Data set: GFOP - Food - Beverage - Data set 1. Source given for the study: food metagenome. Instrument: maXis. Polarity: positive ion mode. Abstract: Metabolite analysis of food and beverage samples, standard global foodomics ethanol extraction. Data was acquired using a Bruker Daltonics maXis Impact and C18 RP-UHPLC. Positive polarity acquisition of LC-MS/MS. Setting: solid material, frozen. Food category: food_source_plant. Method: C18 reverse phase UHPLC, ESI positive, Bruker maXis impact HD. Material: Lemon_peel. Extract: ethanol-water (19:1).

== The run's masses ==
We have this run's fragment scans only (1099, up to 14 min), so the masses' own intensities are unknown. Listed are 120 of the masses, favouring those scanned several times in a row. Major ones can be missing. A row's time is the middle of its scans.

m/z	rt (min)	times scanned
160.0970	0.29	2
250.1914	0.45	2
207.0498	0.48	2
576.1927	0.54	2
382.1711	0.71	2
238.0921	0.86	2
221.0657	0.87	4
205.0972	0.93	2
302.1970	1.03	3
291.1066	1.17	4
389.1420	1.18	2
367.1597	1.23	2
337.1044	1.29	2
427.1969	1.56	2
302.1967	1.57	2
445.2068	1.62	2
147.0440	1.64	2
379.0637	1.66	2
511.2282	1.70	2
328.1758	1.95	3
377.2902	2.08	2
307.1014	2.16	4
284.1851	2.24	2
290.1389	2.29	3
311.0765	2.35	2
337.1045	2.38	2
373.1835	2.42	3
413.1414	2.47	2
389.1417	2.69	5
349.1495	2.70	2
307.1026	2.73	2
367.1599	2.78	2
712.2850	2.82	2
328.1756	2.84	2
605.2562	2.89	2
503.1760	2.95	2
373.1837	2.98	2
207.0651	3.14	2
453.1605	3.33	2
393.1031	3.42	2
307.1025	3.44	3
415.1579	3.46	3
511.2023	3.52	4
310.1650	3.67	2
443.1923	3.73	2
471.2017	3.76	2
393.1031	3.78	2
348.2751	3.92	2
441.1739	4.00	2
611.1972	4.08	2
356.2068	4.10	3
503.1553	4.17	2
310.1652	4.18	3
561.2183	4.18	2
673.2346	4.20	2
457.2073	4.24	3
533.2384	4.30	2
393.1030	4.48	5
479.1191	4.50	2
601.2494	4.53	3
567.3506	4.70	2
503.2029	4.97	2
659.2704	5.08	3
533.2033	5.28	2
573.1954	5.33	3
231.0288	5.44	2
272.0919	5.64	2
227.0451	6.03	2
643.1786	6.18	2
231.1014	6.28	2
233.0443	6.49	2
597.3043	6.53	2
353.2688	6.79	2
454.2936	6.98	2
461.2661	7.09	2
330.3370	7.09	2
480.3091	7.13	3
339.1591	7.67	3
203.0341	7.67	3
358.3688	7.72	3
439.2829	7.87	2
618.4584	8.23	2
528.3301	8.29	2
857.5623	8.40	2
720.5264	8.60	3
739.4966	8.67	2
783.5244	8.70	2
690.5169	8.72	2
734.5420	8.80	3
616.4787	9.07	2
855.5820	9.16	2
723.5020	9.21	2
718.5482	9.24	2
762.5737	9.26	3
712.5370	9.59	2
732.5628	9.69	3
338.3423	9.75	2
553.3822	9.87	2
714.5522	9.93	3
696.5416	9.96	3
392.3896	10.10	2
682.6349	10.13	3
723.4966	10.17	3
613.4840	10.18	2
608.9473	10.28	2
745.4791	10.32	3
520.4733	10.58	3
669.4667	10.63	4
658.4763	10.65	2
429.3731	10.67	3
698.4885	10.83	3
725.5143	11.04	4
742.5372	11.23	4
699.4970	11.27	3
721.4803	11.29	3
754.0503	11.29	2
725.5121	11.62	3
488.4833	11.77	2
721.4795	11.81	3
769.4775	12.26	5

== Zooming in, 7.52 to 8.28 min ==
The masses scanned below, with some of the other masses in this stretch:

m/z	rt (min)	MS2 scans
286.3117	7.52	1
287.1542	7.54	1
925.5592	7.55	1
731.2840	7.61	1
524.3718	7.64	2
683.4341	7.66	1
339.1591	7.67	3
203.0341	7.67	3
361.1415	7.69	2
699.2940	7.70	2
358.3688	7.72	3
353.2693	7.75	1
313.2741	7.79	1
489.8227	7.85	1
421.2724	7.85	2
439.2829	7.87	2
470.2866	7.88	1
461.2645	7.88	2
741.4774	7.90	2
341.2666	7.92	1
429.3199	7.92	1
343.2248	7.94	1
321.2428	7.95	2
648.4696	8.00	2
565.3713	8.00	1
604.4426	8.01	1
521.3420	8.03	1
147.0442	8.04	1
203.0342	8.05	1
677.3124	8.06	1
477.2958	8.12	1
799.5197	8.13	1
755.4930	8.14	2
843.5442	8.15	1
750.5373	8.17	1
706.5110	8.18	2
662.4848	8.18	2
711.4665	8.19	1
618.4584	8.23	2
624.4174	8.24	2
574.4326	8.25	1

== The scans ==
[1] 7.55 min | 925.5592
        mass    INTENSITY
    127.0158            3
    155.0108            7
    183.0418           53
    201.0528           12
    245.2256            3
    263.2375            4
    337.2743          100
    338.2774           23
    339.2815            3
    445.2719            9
Tentative composition C46H87O14P2+. Another ion of the same compound would help confirm this.
Assigned peaks: 445.2719 C23H42O6P+; 337.2743 C21H37O3+; 263.2375 C18H31O+; 201.0528 C5H14O6P+; 183.0418 C5H12O5P+; 155.0108 C3H8O5P+

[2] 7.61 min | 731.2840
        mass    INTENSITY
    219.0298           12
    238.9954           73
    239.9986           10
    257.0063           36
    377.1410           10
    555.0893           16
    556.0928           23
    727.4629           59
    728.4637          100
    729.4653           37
The ion is C42H44NaO10+. A better scan would help confirm this. Much of the strong signal is not assigned to this ion.

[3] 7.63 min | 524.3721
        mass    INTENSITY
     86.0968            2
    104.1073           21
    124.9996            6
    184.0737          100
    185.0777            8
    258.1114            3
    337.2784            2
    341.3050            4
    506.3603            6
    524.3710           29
Fragments are those of a lysophosphatidylcholine. Mass fits LPC 18:0, C26H54NO7P, as [M+H]+.
Assigned peaks: 524.3710 precursor; 506.3603 C26H53NO6P+ (loss of H2O); 184.0737 C5H15NO4P+; 124.9996 C2H6O4P+; 104.1073 C5H14NO+

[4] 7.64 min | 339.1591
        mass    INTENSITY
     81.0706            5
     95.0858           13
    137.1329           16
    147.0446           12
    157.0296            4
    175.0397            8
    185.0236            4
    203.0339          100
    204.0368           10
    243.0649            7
Likely 8-geranyloxypsoralen, CC(C)=CCCC(C)=CCOc1c2occc2cc2ccc(=O)oc12 or a close isomer (C21H22O4, [M+H]+). Likely class: Coumarins and derivatives.
Assigned peaks: 243.0649 C14H11O4+ (loss of C7H12); 203.0339 C11H7O4+; 175.0397 C10H7O3+; 147.0446 C9H7O2+; 137.1329 C10H17+; 95.0858 C7H11+; 81.0706 C6H9+
Candidates for C21H22O4 [M+H]+, with the chance of each: 8-geranyloxypsoralen, CC(C)=CCCC(C)=CCOc1c2occc2cc2ccc(=O)oc12 0.26; CC1=C(COc2c3occc3cc3ccc(=O)oc23)CC(C)(C)CC1 0.08; not listed 0.66

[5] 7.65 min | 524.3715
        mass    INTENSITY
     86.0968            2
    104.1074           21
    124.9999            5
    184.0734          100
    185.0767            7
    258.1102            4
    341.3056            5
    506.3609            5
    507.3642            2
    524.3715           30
[M+H]+ of LPC 18:0, C26H54NO7P (rule-based lipid annotation).
Assigned peaks: 524.3715 precursor; 506.3609 C26H53NO6P+ (loss of H2O); 341.3056 C21H41O3+; 184.0734 C5H15NO4P+; 124.9999 C2H6O4P+; 104.1074 C5H14NO+

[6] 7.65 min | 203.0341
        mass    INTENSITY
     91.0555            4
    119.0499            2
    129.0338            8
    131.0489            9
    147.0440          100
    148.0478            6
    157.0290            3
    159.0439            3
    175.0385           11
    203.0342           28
The ion is C11H7O4+.
Assigned peaks: 203.0342 precursor; 175.0385 C10H7O3+ (loss of CO); 147.0440 C9H7O2+ (loss of C2O2); 131.0489 C9H7O+ (loss of C2O3); 129.0338 C9H5O+ (loss of C2H2O3)

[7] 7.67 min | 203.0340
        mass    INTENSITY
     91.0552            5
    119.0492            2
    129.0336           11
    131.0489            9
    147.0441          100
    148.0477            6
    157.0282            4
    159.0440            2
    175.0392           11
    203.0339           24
The ion is C11H7O4+.
Assigned peaks: 203.0339 precursor; 175.0392 C10H7O3+ (loss of CO); 147.0441 C9H7O2+ (loss of C2O2); 131.0489 C9H7O+ (loss of C2O3); 129.0336 C9H5O+ (loss of C2H2O3)

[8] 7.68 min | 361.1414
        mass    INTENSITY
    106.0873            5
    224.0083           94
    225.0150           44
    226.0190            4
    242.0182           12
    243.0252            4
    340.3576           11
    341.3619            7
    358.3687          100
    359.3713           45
Comes out with scan 4, and the two masses fit one molecule, C21H22O4, as [M+H]+ there and [M+Na]+ here. The ion is then C21H22NaO4+.

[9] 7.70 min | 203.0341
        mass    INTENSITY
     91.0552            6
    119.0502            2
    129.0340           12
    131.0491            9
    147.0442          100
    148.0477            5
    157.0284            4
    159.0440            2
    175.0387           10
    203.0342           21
The ion is C11H7O4+. Likely class: Coumarins and derivatives.
Assigned peaks: 203.0342 precursor; 175.0387 C10H7O3+ (loss of CO); 147.0442 C9H7O2+ (loss of C2O2); 131.0491 C9H7O+ (loss of C2O3); 129.0340 C9H5O+ (loss of C2H2O3)

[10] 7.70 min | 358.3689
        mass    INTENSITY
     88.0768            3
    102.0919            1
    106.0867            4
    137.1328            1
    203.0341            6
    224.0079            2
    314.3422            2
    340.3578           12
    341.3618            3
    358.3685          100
The ion is C22H48NO2+.
Assigned peaks: 358.3685 precursor; 340.3578 C22H46NO+ (loss of H2O); 314.3422 C20H44NO+ (loss of C2H4O); 137.1328 C10H17+

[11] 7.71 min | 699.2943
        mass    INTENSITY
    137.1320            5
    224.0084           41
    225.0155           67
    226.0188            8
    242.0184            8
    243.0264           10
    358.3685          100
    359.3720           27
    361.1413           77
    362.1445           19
Comes out with scan 4, and the two masses fit one molecule, C21H22O4, as [M+H]+ there and [2M+Na]+ here. That would make the ion C42H44NaO8+.
Assigned peaks: 361.1413 C21H22NaO4+; 243.0264 C11H8NaO5+; 225.0155 C11H6NaO4+; 137.1320 C10H17+

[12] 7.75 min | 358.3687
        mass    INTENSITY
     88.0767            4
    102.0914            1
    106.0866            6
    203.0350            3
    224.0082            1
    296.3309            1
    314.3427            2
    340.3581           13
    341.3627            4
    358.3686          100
The ion is C22H48NO2+.
Assigned peaks: 358.3686 precursor; 340.3581 C22H46NO+ (loss of H2O); 314.3427 C20H44NO+ (loss of C2H4O); 296.3309 C20H42N+ (loss of C2H6O2)

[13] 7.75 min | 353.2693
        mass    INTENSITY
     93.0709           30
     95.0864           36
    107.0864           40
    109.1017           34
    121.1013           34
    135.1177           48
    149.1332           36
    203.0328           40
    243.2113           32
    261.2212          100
C21H37O4+; most likely C21H36O4 as [M+H]+. No structure assigned.
Assigned peaks: 261.2212 C18H29O+ (loss of C3H8O3); 243.2113 C18H27+; 149.1332 C11H17+; 135.1177 C10H15+; 121.1013 C9H13+; 109.1017 C8H13+; 107.0864 C8H11+; 95.0864 C7H11+; 93.0709 C7H9+

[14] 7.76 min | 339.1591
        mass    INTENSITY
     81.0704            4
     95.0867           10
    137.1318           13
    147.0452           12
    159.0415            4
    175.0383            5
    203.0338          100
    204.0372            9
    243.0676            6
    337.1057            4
Tentative composition C21H23O4+. Another ion of the same compound would help confirm this.
Assigned peaks: 203.0338 C11H7O4+; 175.0383 C10H7O3+; 137.1318 C10H17+; 81.0704 C6H9+

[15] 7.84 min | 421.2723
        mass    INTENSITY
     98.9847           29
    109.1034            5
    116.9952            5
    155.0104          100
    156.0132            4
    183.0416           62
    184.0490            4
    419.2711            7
Tentative composition C21H42O6P+.
Assigned peaks: 183.0416 C5H12O5P+; 155.0104 C3H8O5P+; 98.9847 H4O4P+

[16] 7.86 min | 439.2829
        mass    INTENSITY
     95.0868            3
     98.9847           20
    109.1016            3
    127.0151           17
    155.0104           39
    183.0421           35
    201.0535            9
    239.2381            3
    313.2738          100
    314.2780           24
[M+H]+ of C21H43O7P; a weak lead is CCCCCCCCCCCCCCCC(=O)OCC(O)COP(=O)(O)OCC or something close to it. Likely class: Glycerophospholipids.
Assigned peaks: 313.2738 C19H37O3+; 183.0421 C5H12O5P+; 155.0104 C3H8O5P+; 127.0151 C2H8O4P+; 98.9847 H4O4P+

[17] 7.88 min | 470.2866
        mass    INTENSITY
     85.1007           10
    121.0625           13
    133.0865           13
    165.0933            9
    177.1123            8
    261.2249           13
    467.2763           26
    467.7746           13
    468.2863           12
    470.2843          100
Low-mass fragments fit 133.0865 C6H13O3+, 85.1007 C6H13+. Often a marker: 133.0865 (polyethylene glycol unit); isomers are possible. Formula: undetermined. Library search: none.

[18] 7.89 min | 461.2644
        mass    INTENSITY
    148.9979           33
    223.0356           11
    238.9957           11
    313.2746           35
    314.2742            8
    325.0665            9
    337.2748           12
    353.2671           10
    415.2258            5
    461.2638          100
Elutes with scan 16, and together they fit one molecule, C21H43O7P, as [M+H]+ there and [M+Na]+ here. [M+Na]+ of C21H43O7P; a weak lead is CCCCCCCCCCCCCCCC(=O)OCC(O)COP(=O)(O)OCC or something close to it. Likely class: Glycerophospholipids.
Assigned peaks: 461.2638 precursor; 353.2671 C19H38NaO4+; 313.2746 C19H37O3+; 148.9979 C2H7NaO4P+

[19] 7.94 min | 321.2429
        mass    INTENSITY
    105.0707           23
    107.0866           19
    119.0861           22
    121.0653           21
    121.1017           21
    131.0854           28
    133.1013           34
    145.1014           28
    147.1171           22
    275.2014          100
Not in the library, but it fragments like 8-[3-oxo-2-[(E)-pent-2-enyl]cyclopenten-1-yl]octanoic acid (CCC=CCC1=C(CCCCCCCC(=O)O)CCC1=O) offset by +28.0313 = +C2H4. That gives C20H32O3 ([M+H]+). Treat the relationship as a lead only.
Assigned peaks: 275.2014 C18H27O2+ (loss of C2H6O); 147.1171 C11H15+; 145.1014 C11H13+; 133.1013 C10H13+; 131.0854 C10H11+; 121.1017 C9H13+; 121.0653 C8H9O+; 119.0861 C9H11+; 107.0866 C8H11+; 105.0707 C8H9+

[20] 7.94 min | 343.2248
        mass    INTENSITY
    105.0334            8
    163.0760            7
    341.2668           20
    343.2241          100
Appears at about the same time as scan 19, and together they fit one molecule, C20H32O3, as [M+H]+ there and [M+Na]+ here. The ion is then C20H32NaO3+.

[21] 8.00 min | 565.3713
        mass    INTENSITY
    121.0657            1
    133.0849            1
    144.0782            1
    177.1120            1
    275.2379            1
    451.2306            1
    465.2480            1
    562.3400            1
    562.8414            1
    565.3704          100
Tentative composition C30H54NaO8+. A better scan would help confirm this.
Assigned peaks: 565.3704 precursor; 465.2480 C23H38NaO8+; 451.2306 C22H36NaO8+; 275.2379 C19H31O+; 121.0657 C8H9O+

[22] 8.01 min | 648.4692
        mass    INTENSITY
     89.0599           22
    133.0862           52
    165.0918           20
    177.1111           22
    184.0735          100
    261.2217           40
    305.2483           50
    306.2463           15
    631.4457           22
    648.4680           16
Low-mass fragments fit 165.0918 C10H13O2+, 133.0862 C6H13O3+, 89.0599 C4H9O2+. Often a marker: 133.0862 (polyethylene glycol unit), 89.0599 (polyethylene glycol unit); isomers are possible. Formula: undetermined. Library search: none.

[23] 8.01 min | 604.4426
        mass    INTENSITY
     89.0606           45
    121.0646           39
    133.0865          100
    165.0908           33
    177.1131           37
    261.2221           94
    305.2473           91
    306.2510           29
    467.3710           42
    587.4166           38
C32H62NO9+; most likely C32H58O9 as [M+NH4]+. No structure assigned.
Assigned peaks: 587.4166 C32H59O9+ (loss of NH3); 305.2473 C20H33O2+; 261.2221 C18H29O+; 165.0908 C10H13O2+; 121.0646 C8H9O+
Candidates for C32H58O9 [M+NH4]+, with the chance of each: CCCCCCCCCCc1ccc(OCCOCCOCCOCCOCCOCCOCCOCCO)cc1 (in silico) 0.10; not listed 0.90

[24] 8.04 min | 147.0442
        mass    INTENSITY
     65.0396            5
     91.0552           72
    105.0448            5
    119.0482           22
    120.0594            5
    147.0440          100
The ion is C9H7O2+. May be an in-source fragment.
Assigned peaks: 147.0440 precursor; 91.0552 C7H7+ (loss of C2O2)

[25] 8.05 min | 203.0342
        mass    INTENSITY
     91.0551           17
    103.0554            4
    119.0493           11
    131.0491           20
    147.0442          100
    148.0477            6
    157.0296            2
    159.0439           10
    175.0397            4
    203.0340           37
The ion is C11H7O4+. Likely class: Coumarins and derivatives.
Assigned peaks: 203.0340 precursor; 159.0439 C10H7O2+ (loss of CO2); 147.0442 C9H7O2+ (loss of C2O2); 131.0491 C9H7O+ (loss of C2O3); 119.0493 C8H7O+ (loss of C3O3)

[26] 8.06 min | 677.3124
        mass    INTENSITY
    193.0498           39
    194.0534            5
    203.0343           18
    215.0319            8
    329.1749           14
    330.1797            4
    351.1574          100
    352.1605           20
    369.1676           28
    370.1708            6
Tentative composition C42H45O8+. Another ion of the same compound would help confirm this.

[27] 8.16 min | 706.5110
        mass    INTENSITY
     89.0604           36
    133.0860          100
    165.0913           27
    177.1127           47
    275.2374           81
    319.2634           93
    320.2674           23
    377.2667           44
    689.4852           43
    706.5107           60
C37H72NO11+; most likely C37H68O11 as [M+NH4]+. No structure assigned.
Assigned peaks: 706.5107 precursor; 689.4852 C37H69O11+ (loss of NH3); 319.2634 C21H35O2+; 275.2374 C19H31O+; 165.0913 C10H13O2+
Candidates for C37H68O11 [M+NH4]+, with the chance of each: CCCCCCCCCCCc1ccc(OCCOCCOCCOCCOCCOCCOCCOCCOCCOCCO)cc1 (in silico) 0.15; not listed 0.85

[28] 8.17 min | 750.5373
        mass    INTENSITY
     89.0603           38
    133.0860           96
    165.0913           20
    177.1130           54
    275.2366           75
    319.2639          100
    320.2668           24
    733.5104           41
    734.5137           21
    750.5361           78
Losses from the precursor: NH3 to 733.5104. Low-mass fragments fit 133.0860 C6H13O3+, 89.0603 C4H9O2+. Often a marker: 133.0860 (polyethylene glycol unit), 89.0603 (polyethylene glycol unit); isomers are possible. Formula: undetermined. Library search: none.

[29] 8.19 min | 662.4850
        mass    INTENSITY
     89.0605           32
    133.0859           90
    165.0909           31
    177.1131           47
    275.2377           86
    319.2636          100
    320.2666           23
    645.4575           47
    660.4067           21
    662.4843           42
C35H68NO10+; most likely C35H64O10 as [M+NH4]+. No structure assigned.
Assigned peaks: 662.4843 precursor; 645.4575 C35H65O10+ (loss of NH3); 319.2636 C21H35O2+; 275.2377 C19H31O+; 165.0909 C10H13O2+
Candidates for C35H64O10 [M+NH4]+, with the chance of each: CCCCCCCCCCCc1ccc(OCCOCCOCCOCCOCCOCCOCCOCCOCCO)cc1 (in silico) 0.17; CCCCCCCCCc1ccc(CCOCCOCCOCCOCCOCCOCCOCCOCCOCCO)cc1 0.03; not listed 0.80

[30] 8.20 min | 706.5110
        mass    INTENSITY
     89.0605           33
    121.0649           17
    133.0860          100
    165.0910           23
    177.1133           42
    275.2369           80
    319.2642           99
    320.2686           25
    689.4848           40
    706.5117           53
C37H72NO11+; most likely C37H68O11 as [M+NH4]+. No structure assigned.
Assigned peaks: 706.5117 precursor; 689.4848 C37H69O11+ (loss of NH3); 319.2642 C21H35O2+; 275.2369 C19H31O+; 165.0910 C10H13O2+; 121.0649 C8H9O+
Candidates for C37H68O11 [M+NH4]+, with the chance of each: CCCCCCCCCCCc1ccc(OCCOCCOCCOCCOCCOCCOCCOCCOCCOCCO)cc1 (in silico) 0.15; not listed 0.85

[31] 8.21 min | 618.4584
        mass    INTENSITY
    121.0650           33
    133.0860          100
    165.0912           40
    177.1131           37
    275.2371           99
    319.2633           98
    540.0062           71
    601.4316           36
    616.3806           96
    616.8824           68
C33H64NO9+; most likely C33H60O9 as [M+NH4]+. No structure assigned.
Assigned peaks: 601.4316 C33H61O9+ (loss of NH3); 319.2633 C21H35O2+; 275.2371 C19H31O+; 165.0912 C10H13O2+; 121.0650 C8H9O+
Candidates for C33H60O9 [M+NH4]+, with the chance of each: CCCCCCCCCCCc1ccc(OCCOCCOCCOCCOCCOCCOCCOCCO)cc1 (in silico) 0.20; not listed 0.80

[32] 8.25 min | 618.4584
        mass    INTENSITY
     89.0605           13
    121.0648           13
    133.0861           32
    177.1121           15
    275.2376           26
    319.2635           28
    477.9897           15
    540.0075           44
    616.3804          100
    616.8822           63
C33H64NO9+; most likely C33H60O9 as [M+NH4]+. No structure assigned. Much of the strong signal is not assigned to this ion.

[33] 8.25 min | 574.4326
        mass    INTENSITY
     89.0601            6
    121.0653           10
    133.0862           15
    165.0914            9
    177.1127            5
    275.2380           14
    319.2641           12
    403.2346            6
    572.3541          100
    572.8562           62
Low-mass fragments fit 165.0914 C10H13O2+, 133.0862 C6H13O3+, 121.0653 C8H9O+, 89.0601 C4H9O2+. Often a marker: 133.0862 (polyethylene glycol unit); isomers are possible. Formula: undetermined. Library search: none.

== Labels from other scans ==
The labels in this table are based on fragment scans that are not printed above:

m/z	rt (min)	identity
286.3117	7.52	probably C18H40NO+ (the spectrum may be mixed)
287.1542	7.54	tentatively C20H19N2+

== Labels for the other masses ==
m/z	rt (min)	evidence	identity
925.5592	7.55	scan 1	tentatively C46H87O14P2+
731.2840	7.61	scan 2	probably C42H44NaO10+ (the spectrum may be mixed)
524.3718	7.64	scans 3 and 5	LPC 18:0, C26H54NO7P [M+H]+
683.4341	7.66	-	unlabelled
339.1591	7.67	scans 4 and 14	likely 8-geranyloxypsoralen or an isomer, C21H22O4 [M+H]+
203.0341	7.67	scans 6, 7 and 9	C11H7O4+
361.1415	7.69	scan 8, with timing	probably [M+Na]+ of the molecule that gives 339.1591 (likely 8-geranyloxypsoralen or an isomer)
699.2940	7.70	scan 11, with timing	probably [2M+Na]+ of the molecule that gives 339.1591 (likely 8-geranyloxypsoralen or an isomer)
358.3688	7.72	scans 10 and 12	C22H48NO2+
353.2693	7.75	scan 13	probably C21H36O4 [M+H]+
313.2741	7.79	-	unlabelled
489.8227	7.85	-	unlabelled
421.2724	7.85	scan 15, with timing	probably [M+H-H2O]+ of the molecule that gives 439.2829 (tentatively CCCCCCCCCCCCCCCC(=O)OCC(O)COP(=O)(O)OCC or an isomer)
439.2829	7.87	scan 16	tentatively CCCCCCCCCCCCCCCC(=O)OCC(O)COP(=O)(O)OCC or an isomer, C21H43O7P [M+H]+
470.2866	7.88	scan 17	unlabelled
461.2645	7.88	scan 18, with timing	probably [M+Na]+ of the molecule that gives 439.2829 (tentatively CCCCCCCCCCCCCCCC(=O)OCC(O)COP(=O)(O)OCC or an isomer)
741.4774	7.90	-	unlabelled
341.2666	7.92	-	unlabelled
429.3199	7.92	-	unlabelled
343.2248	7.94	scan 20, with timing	probably [M+Na]+ of the molecule that gives 321.2428 (C20H32O3)
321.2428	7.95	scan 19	probably C20H32O3 [M+H]+
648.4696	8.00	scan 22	unlabelled
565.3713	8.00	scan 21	tentatively C30H54NaO8+
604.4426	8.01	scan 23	probably C32H58O9 [M+NH4]+
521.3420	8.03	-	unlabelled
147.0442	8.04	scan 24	probably C9H7O2+
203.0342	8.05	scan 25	C11H7O4+
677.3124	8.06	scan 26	tentatively C42H45O8+
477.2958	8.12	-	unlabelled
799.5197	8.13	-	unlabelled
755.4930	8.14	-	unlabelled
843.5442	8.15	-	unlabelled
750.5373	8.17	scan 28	unlabelled
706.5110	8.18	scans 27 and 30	probably C37H68O11 [M+NH4]+
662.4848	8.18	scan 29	probably C35H64O10 [M+NH4]+
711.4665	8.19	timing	probably [M+Na]+ of the molecule that gives 706.5110 (C37H68O11)
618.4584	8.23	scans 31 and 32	probably C33H60O9 [M+NH4]+
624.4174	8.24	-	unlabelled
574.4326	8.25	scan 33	unlabelled

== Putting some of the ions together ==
- At 7.67 min, 3 masses probably come from one molecule, likely 8-geranyloxypsoralen or an isomer (C21H22O4): 339.1591 [M+H]+, 361.1415 [M+Na]+ and 699.2940 [2M+Na]+.
- At 7.87 min, 3 masses probably come from one molecule, tentatively CCCCCCCCCCCCCCCC(=O)OCC(O)COP(=O)(O)OCC or an isomer (C21H43O7P): 439.2829 [M+H]+, 461.2645 [M+Na]+ and 421.2724 [M+H-H2O]+.
- At 7.95 min, 2 masses probably come from one molecule, C20H32O3: 321.2428 [M+H]+ and 343.2248 [M+Na]+.
- At 8.18 min, 2 masses probably come from one molecule, C37H68O11: 706.5110 [M+NH4]+ and 711.4665 [M+Na]+.